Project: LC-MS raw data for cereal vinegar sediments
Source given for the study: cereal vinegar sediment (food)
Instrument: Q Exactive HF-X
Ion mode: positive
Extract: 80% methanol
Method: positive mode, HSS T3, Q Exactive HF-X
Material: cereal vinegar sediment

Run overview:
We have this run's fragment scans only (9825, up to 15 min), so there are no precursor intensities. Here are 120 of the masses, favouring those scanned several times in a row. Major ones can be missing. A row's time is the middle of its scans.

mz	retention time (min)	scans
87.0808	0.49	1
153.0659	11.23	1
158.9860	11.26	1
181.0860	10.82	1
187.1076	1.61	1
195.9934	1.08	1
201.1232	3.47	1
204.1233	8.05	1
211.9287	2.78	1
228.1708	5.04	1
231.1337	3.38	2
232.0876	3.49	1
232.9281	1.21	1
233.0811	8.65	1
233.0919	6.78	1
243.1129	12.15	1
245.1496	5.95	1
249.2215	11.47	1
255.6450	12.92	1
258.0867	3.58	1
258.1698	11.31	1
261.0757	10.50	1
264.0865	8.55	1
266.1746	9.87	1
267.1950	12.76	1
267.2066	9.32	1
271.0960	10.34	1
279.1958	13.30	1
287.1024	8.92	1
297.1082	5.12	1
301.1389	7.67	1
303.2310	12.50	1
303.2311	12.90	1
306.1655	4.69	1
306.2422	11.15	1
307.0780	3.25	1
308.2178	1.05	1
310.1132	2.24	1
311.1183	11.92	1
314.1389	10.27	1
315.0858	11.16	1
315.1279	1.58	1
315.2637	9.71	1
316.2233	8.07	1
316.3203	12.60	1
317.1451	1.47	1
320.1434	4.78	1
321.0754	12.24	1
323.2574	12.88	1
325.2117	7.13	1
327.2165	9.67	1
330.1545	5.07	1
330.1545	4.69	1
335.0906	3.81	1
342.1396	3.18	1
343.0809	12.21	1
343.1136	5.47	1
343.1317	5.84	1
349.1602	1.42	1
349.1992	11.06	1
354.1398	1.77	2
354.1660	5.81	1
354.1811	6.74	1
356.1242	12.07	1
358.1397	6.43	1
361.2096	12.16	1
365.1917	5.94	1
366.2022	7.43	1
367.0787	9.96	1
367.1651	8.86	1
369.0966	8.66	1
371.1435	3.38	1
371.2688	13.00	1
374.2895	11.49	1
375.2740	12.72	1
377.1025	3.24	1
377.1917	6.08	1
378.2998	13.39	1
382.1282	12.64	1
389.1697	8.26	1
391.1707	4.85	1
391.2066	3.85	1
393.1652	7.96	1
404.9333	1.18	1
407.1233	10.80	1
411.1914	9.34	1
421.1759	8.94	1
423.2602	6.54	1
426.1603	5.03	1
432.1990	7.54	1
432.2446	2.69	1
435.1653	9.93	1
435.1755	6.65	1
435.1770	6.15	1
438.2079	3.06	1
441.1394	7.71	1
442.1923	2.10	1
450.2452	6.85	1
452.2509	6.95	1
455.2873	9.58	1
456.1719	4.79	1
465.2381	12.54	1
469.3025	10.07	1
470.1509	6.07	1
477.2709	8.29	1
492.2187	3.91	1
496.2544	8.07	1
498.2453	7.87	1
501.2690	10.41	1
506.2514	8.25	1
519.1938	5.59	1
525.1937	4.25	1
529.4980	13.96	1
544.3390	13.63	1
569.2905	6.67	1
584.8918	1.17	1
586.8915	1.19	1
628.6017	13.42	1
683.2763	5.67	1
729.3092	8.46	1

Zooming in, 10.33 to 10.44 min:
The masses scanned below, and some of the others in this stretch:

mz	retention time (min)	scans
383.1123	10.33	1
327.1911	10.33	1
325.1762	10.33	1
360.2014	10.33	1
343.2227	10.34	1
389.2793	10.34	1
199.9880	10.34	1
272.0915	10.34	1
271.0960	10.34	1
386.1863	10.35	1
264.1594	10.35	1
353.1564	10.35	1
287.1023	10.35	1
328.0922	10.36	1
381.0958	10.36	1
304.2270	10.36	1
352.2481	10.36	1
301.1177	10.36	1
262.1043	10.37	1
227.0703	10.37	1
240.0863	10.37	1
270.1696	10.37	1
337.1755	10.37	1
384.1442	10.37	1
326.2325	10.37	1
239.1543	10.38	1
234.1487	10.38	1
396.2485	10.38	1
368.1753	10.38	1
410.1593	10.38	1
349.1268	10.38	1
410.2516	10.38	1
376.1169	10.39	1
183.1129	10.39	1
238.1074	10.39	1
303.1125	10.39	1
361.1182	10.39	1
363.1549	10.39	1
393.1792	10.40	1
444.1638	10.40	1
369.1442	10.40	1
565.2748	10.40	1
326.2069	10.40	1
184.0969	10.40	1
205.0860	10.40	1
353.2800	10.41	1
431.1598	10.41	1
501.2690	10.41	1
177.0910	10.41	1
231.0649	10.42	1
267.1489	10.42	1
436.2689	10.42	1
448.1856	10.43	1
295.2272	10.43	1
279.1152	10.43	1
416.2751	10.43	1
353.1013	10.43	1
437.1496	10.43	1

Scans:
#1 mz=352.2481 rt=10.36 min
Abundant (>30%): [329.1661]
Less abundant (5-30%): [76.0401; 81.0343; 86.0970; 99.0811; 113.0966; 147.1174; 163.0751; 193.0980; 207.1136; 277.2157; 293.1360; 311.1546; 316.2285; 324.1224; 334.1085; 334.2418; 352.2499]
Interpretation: Ion formula probably C20H34NO4+.

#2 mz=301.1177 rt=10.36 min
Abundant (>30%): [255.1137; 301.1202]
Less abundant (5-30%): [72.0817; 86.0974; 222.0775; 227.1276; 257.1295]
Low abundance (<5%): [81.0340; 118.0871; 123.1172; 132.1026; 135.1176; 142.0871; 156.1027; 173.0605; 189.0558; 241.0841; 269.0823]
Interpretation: Composition C16H17N2O4+; not identified further.
Peak formulas, by exact mass:
72.0817 = C4H10N+
81.0340 = C5H5O+
142.0871 = C7H12NO2+
173.0605 = C11H9O2+
189.0558 = C11H9O3+
222.0775 = C11H12NO4+
255.1137 = C15H15N2O2+
257.1295 = C15H17N2O2+
301.1202 = C16H17N2O4+ precursor

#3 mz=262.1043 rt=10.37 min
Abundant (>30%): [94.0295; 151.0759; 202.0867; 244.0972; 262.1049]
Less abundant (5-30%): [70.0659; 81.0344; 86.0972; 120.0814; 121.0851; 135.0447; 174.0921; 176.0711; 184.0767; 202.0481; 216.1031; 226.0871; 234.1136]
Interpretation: Composition C12H17NNaO4+; not identified further. Another ion of the same compound would help confirm this.
Peak formulas, by exact mass:
70.0659 = C4H8N+
81.0344 = C5H5O+
86.0972 = C5H12N+
94.0295 = C5H4NO+
120.0814 = C8H10N+
135.0447 = C8H7O2+
151.0759 = C9H11O2+
174.0921 = C11H12NO+
176.0711 = C10H10NO2+
184.0767 = C12H10NO+
202.0481 = C9H9NNaO3+
202.0867 = C12H12NO2+
262.1049 = C12H17NNaO4+ precursor

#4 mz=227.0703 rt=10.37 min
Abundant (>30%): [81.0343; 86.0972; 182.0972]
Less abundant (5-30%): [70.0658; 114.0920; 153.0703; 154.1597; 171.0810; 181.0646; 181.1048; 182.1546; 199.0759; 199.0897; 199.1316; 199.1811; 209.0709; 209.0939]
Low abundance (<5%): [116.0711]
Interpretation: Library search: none. No confident formula. Precursor loses CO to 199.0759. Fragments with one fitting formula: 86.0972 C5H12N+, 81.0343 C5H5O+, 70.0658 C4H8N+. Commonly read as 86.0972 (leucine or isoleucine immonium), though other structures fit.

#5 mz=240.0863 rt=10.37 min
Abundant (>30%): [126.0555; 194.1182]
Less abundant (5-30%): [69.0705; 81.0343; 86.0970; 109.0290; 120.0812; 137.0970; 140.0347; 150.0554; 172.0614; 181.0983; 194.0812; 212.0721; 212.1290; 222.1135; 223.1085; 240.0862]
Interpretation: Ion formula probably C11H14NO5+.

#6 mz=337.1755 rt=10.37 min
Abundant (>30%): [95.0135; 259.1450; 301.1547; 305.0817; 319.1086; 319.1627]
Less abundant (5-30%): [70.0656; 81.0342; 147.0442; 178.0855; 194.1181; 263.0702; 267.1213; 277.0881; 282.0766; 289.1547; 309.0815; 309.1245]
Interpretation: Ion formula probably C17H25N2O5+.

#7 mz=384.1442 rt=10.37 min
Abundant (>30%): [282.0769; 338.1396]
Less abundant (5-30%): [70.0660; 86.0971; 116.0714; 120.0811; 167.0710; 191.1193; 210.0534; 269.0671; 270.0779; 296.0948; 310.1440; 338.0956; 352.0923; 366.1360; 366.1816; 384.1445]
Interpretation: Formula only (level 4): C21H21NO6, [M+H]+.
Peak formulas, by exact mass:
70.0660 = C4H8N+
86.0971 = C5H12N+
116.0714 = C5H10NO2+
120.0811 = C8H10N+
167.0710 = C9H11O3+
270.0779 = C15H12NO4+
282.0769 = C16H12NO4+
310.1440 = C19H20NO3+
338.1396 = C20H20NO4+
366.1360 = C21H20NO5+
384.1445 = C21H22NO6+ precursor

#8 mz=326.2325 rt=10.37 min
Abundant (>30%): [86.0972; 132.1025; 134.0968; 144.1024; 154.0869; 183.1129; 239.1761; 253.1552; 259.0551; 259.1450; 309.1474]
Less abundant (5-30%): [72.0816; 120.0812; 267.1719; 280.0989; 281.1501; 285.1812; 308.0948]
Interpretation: Likely formula C18H31NO4 ([M+H]+, ion C18H32NO4+). Likely class: Carboxylic acids and derivatives.
Peak formulas, by exact mass:
72.0816 = C4H10N+
86.0972 = C5H12N+
120.0812 = C8H10N+
132.1025 = C6H14NO2+
134.0968 = C9H12N+
144.1024 = C7H14NO2+
154.0869 = C8H12NO2+

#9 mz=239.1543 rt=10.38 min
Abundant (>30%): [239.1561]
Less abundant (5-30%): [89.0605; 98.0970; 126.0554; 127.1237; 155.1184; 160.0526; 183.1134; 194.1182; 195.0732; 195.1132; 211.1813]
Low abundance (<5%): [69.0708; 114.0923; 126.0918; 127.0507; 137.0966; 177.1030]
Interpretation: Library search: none. No confident formula. Fragments with one fitting formula: 98.0970 C6H12N+, 89.0605 C4H9O2+, 69.0708 C5H9+. Commonly read as 89.0605 (polyethylene glycol unit), though other structures fit.

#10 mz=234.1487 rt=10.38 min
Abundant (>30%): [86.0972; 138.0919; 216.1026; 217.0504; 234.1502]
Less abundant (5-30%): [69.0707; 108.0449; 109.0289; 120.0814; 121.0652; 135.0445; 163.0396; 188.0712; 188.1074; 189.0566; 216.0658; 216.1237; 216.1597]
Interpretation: Composition C14H20NO2+; not identified further.
Peak formulas, by exact mass:
69.0707 = C5H9+
86.0972 = C5H12N+
108.0449 = C6H6NO+
109.0289 = C6H5O2+
120.0814 = C8H10N+
121.0652 = C8H9O+
135.0445 = C8H7O2+
138.0919 = C8H12NO+
188.1074 = C12H14NO+
234.1502 = C14H20NO2+ precursor

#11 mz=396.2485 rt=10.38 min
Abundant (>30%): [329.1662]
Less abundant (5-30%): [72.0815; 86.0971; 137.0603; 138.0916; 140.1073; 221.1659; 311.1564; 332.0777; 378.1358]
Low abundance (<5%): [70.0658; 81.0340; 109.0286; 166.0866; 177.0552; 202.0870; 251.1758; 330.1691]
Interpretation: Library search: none. No confident formula. Fragments with one fitting formula: 140.1073 C8H14NO+, 86.0971 C5H12N+, 72.0815 C4H10N+. Commonly read as 86.0971 (leucine or isoleucine immonium), though other structures fit.

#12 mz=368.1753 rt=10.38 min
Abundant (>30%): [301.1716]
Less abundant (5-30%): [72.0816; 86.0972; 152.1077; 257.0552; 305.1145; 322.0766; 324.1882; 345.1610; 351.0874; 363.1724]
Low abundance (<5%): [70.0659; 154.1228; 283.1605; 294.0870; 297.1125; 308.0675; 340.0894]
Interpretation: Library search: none. No confident formula. Fragments with one fitting formula: 152.1077 C9H14NO+, 86.0972 C5H12N+, 72.0816 C4H10N+.

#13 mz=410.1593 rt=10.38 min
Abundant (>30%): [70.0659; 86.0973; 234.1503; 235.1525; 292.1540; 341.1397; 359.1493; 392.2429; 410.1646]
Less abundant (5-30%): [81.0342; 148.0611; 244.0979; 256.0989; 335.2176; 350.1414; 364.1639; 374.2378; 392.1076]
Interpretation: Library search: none. No confident formula. Fragments with one fitting formula: 148.0611 C5H10NO4+, 86.0973 C5H12N+, 81.0342 C5H5O+, 70.0659 C4H8N+. Commonly read as 86.0973 (leucine or isoleucine immonium), 70.0659 (proline immonium), though other structures fit.

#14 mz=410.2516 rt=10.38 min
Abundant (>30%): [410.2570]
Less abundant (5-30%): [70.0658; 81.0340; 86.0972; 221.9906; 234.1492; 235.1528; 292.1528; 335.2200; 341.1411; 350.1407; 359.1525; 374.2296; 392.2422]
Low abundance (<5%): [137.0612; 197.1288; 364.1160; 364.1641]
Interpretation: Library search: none. No confident formula. Precursor loses H2O to 392.2422. Fragments with one fitting formula: 86.0972 C5H12N+, 81.0340 C5H5O+, 70.0658 C4H8N+. Commonly read as 86.0972 (leucine or isoleucine immonium), 70.0658 (proline immonium), though other structures fit.

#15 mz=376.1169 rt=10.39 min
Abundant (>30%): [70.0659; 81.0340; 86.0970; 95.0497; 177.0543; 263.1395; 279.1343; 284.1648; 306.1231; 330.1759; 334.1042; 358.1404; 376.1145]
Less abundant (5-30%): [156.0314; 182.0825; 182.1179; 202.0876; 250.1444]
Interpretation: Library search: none. No confident formula. Fragments with one fitting formula: 95.0497 C6H7O+, 86.0970 C5H12N+, 81.0340 C5H5O+, 70.0659 C4H8N+. Commonly read as 86.0970 (leucine or isoleucine immonium), 70.0659 (proline immonium), though other structures fit.

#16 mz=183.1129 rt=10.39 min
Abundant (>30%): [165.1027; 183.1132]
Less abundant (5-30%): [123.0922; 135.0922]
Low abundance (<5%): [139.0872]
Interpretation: Composition C9H15N2O2+; not identified further.
Peak formulas, by exact mass:
123.0922 = C7H11N2+
135.0922 = C8H11N2+
139.0872 = C7H11N2O+
165.1027 = C9H13N2O+
183.1132 = C9H15N2O2+ precursor

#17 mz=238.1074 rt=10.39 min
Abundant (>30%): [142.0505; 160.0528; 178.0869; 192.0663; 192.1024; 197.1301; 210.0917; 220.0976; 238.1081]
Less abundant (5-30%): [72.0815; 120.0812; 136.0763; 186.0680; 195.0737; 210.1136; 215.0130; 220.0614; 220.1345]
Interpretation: Composition C12H16NO4+; not identified further.
Peak formulas, by exact mass:
72.0815 = C4H10N+
120.0812 = C8H10N+
136.0763 = C8H10NO+
142.0505 = C6H8NO3+
160.0528 = C10H8O2+•
178.0869 = C10H12NO2+
186.0680 = C12H10O2+•
192.0663 = C10H10NO3+
192.1024 = C11H14NO2+
210.1136 = C11H16NO3+
220.0976 = C12H14NO3+
238.1081 = C12H16NO4+ precursor

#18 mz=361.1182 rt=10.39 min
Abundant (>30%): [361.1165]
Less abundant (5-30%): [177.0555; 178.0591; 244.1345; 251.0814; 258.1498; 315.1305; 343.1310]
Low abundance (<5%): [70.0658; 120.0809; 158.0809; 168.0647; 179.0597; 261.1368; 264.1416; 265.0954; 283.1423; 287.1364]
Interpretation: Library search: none. No confident formula. Fragments with one fitting formula: 120.0809 C8H10N+, 70.0658 C4H8N+. Commonly read as 120.0809 (phenylalanine immonium), 70.0658 (proline immonium), though other structures fit.

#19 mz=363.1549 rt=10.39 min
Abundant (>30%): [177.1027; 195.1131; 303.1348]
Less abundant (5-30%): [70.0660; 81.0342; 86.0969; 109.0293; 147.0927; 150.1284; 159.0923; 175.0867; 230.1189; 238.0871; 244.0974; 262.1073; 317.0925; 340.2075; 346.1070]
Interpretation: Ion formula probably C18H23N2O6+. Another ion of the same compound would help confirm this.
Peak formulas, by exact mass:
70.0660 = C4H8N+
81.0342 = C5H5O+
86.0969 = C5H12N+
109.0293 = C6H5O2+
147.0927 = C9H11N2+
150.1284 = C10H16N+
159.0923 = C10H11N2+
175.0867 = C10H11N2O+
177.1027 = C10H13N2O+
195.1131 = C10H15N2O2+
230.1189 = C14H16NO2+
238.0871 = C15H12NO2+
244.0974 = C14H14NO3+
303.1348 = C16H19N2O4+

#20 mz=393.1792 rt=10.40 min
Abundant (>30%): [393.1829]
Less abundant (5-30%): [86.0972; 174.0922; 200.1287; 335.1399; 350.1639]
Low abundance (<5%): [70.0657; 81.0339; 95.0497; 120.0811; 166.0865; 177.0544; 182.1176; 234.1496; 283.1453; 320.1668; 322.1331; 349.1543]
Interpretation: Ion formula probably C23H25N2O4+.
Peak formulas, by exact mass:
70.0657 = C4H8N+
81.0339 = C5H5O+
86.0972 = C5H12N+
95.0497 = C6H7O+
120.0811 = C8H10N+
166.0865 = C9H12NO2+
174.0922 = C11H12NO+
182.1176 = C10H16NO2+
200.1287 = C10H18NO3+
234.1496 = C14H20NO2+
283.1453 = C17H19N2O2+
320.1668 = C21H22NO2+
322.1331 = C19H18N2O3+•
335.1399 = C20H19N2O3+
350.1639 = C21H22N2O3+•
393.1829 = C23H25N2O4+ precursor

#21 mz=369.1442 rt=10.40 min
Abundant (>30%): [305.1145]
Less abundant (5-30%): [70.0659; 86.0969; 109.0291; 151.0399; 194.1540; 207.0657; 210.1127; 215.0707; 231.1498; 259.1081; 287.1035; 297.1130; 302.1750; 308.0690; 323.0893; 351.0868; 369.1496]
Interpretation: Ion formula probably C20H21N2O5+. The call may need more than this one scan.
Peak formulas, by exact mass:
70.0659 = C4H8N+
86.0969 = C5H12N+
109.0291 = C6H5O2+
151.0399 = C8H7O3+
207.0657 = C11H11O4+
210.1127 = C11H16NO3+
215.0707 = C13H11O3+
259.1081 = C14H15N2O3+
287.1035 = C15H15N2O4+
297.1130 = C18H17O4+
305.1145 = C15H17N2O5+
308.0690 = C18H12O5+•
369.1496 = C20H21N2O5+ precursor

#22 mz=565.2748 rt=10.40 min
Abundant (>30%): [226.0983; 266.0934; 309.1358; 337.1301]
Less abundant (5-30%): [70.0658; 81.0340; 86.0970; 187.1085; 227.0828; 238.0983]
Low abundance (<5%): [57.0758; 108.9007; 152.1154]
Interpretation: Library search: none. No confident formula. Fragments with one fitting formula: 86.0970 C5H12N+, 81.0340 C5H5O+, 70.0658 C4H8N+.

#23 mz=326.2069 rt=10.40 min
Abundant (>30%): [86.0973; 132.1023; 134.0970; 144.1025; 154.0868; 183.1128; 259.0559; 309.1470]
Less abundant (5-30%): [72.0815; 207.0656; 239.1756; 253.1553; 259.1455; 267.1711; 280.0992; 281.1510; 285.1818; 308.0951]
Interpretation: Ion formula probably C16H28N3O4+. The call may need more than this one scan.
Peak formulas, by exact mass:
72.0815 = C4H10N+
86.0973 = C5H12N+
132.1023 = C6H14NO2+
134.0970 = C9H12N+
144.1025 = C7H14NO2+
154.0868 = C8H12NO2+
183.1128 = C9H15N2O2+
239.1756 = C13H23N2O2+
253.1553 = C13H21N2O3+
259.1455 = C15H19N2O2+
267.1711 = C14H23N2O3+
281.1510 = C14H21N2O4+
285.1818 = C14H25N2O4+
Structure candidates for C16H27N3O4 [M+H]+, most likely first:
Leu-Pro-Pro, CC(C)CC(N)C(=O)N1CCCC1C(=O)N1CCCC1C(=O)O: 8%
Ile-Pro-Pro, CCC(C)C(N)C(=O)N1CCCC1C(=O)N1CCCC1C(=O)O: 3%
something else: 89%

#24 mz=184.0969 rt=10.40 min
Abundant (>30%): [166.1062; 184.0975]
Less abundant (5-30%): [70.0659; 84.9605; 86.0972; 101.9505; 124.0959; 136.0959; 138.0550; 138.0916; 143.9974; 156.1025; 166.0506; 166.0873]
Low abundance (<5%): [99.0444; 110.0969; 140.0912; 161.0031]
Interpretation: Composition C9H14NO3+; not identified further. Another ion of the same compound would help confirm this.

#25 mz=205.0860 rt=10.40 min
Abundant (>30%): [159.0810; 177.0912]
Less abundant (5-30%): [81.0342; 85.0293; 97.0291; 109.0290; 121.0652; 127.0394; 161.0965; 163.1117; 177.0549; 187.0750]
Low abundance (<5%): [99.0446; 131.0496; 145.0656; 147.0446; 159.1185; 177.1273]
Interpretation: Composition C12H13O3+; not identified further.
Peak formulas, by exact mass:
81.0342 = C5H5O+
85.0293 = C4H5O2+
97.0291 = C5H5O2+
99.0446 = C5H7O2+
109.0290 = C6H5O2+
121.0652 = C8H9O+
127.0394 = C6H7O3+
131.0496 = C9H7O+
145.0656 = C10H9O+
147.0446 = C9H7O2+
159.0810 = C11H11O+
161.0965 = C11H13O+
177.0549 = C10H9O3+
177.0912 = C11H13O2+

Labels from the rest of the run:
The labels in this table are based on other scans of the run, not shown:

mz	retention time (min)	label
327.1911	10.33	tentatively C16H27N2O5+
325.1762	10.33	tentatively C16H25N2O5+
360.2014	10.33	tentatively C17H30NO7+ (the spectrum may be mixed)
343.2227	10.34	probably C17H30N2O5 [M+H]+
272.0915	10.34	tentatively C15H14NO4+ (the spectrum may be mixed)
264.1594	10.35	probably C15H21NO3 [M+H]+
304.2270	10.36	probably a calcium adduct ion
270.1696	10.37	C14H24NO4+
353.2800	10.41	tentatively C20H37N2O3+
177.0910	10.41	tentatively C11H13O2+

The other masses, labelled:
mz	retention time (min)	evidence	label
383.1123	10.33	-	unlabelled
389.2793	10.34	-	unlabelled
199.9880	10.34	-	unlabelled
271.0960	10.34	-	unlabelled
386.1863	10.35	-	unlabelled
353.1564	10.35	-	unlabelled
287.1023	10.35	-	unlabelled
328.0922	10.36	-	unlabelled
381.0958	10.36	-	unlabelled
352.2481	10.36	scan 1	tentatively C20H34NO4+
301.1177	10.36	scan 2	C16H17N2O4+
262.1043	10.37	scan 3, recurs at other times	probably C12H17NNaO4+ (perhaps background, or a peak's tail)
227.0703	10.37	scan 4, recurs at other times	unlabelled (perhaps background, or a peak's tail)
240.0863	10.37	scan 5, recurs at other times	tentatively C11H14NO5+ (perhaps background, or a peak's tail)
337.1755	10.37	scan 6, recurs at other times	tentatively C17H25N2O5+ (perhaps background, or a peak's tail)
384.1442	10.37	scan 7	probably C21H21NO6 [M+H]+
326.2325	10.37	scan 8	probably C18H31NO4 [M+H]+
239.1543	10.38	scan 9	unlabelled
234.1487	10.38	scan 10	C14H20NO2+
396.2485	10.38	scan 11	unlabelled
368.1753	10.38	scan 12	unlabelled
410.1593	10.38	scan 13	unlabelled
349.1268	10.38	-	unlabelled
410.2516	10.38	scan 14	unlabelled
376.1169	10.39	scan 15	unlabelled
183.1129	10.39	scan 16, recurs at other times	C9H15N2O2+ (perhaps background, or a peak's tail)
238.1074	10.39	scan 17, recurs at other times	C12H16NO4+ (perhaps background, or a peak's tail)
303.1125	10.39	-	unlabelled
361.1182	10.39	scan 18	unlabelled
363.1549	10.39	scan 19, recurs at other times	tentatively C18H23N2O6+ (perhaps background, or a peak's tail)
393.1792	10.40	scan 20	tentatively C23H25N2O4+
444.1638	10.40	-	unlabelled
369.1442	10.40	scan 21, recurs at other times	tentatively C20H21N2O5+ (perhaps background, or a peak's tail)
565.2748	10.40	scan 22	unlabelled
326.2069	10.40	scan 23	tentatively C16H28N3O4+
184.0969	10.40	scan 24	probably C9H14NO3+
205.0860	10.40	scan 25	C12H13O3+
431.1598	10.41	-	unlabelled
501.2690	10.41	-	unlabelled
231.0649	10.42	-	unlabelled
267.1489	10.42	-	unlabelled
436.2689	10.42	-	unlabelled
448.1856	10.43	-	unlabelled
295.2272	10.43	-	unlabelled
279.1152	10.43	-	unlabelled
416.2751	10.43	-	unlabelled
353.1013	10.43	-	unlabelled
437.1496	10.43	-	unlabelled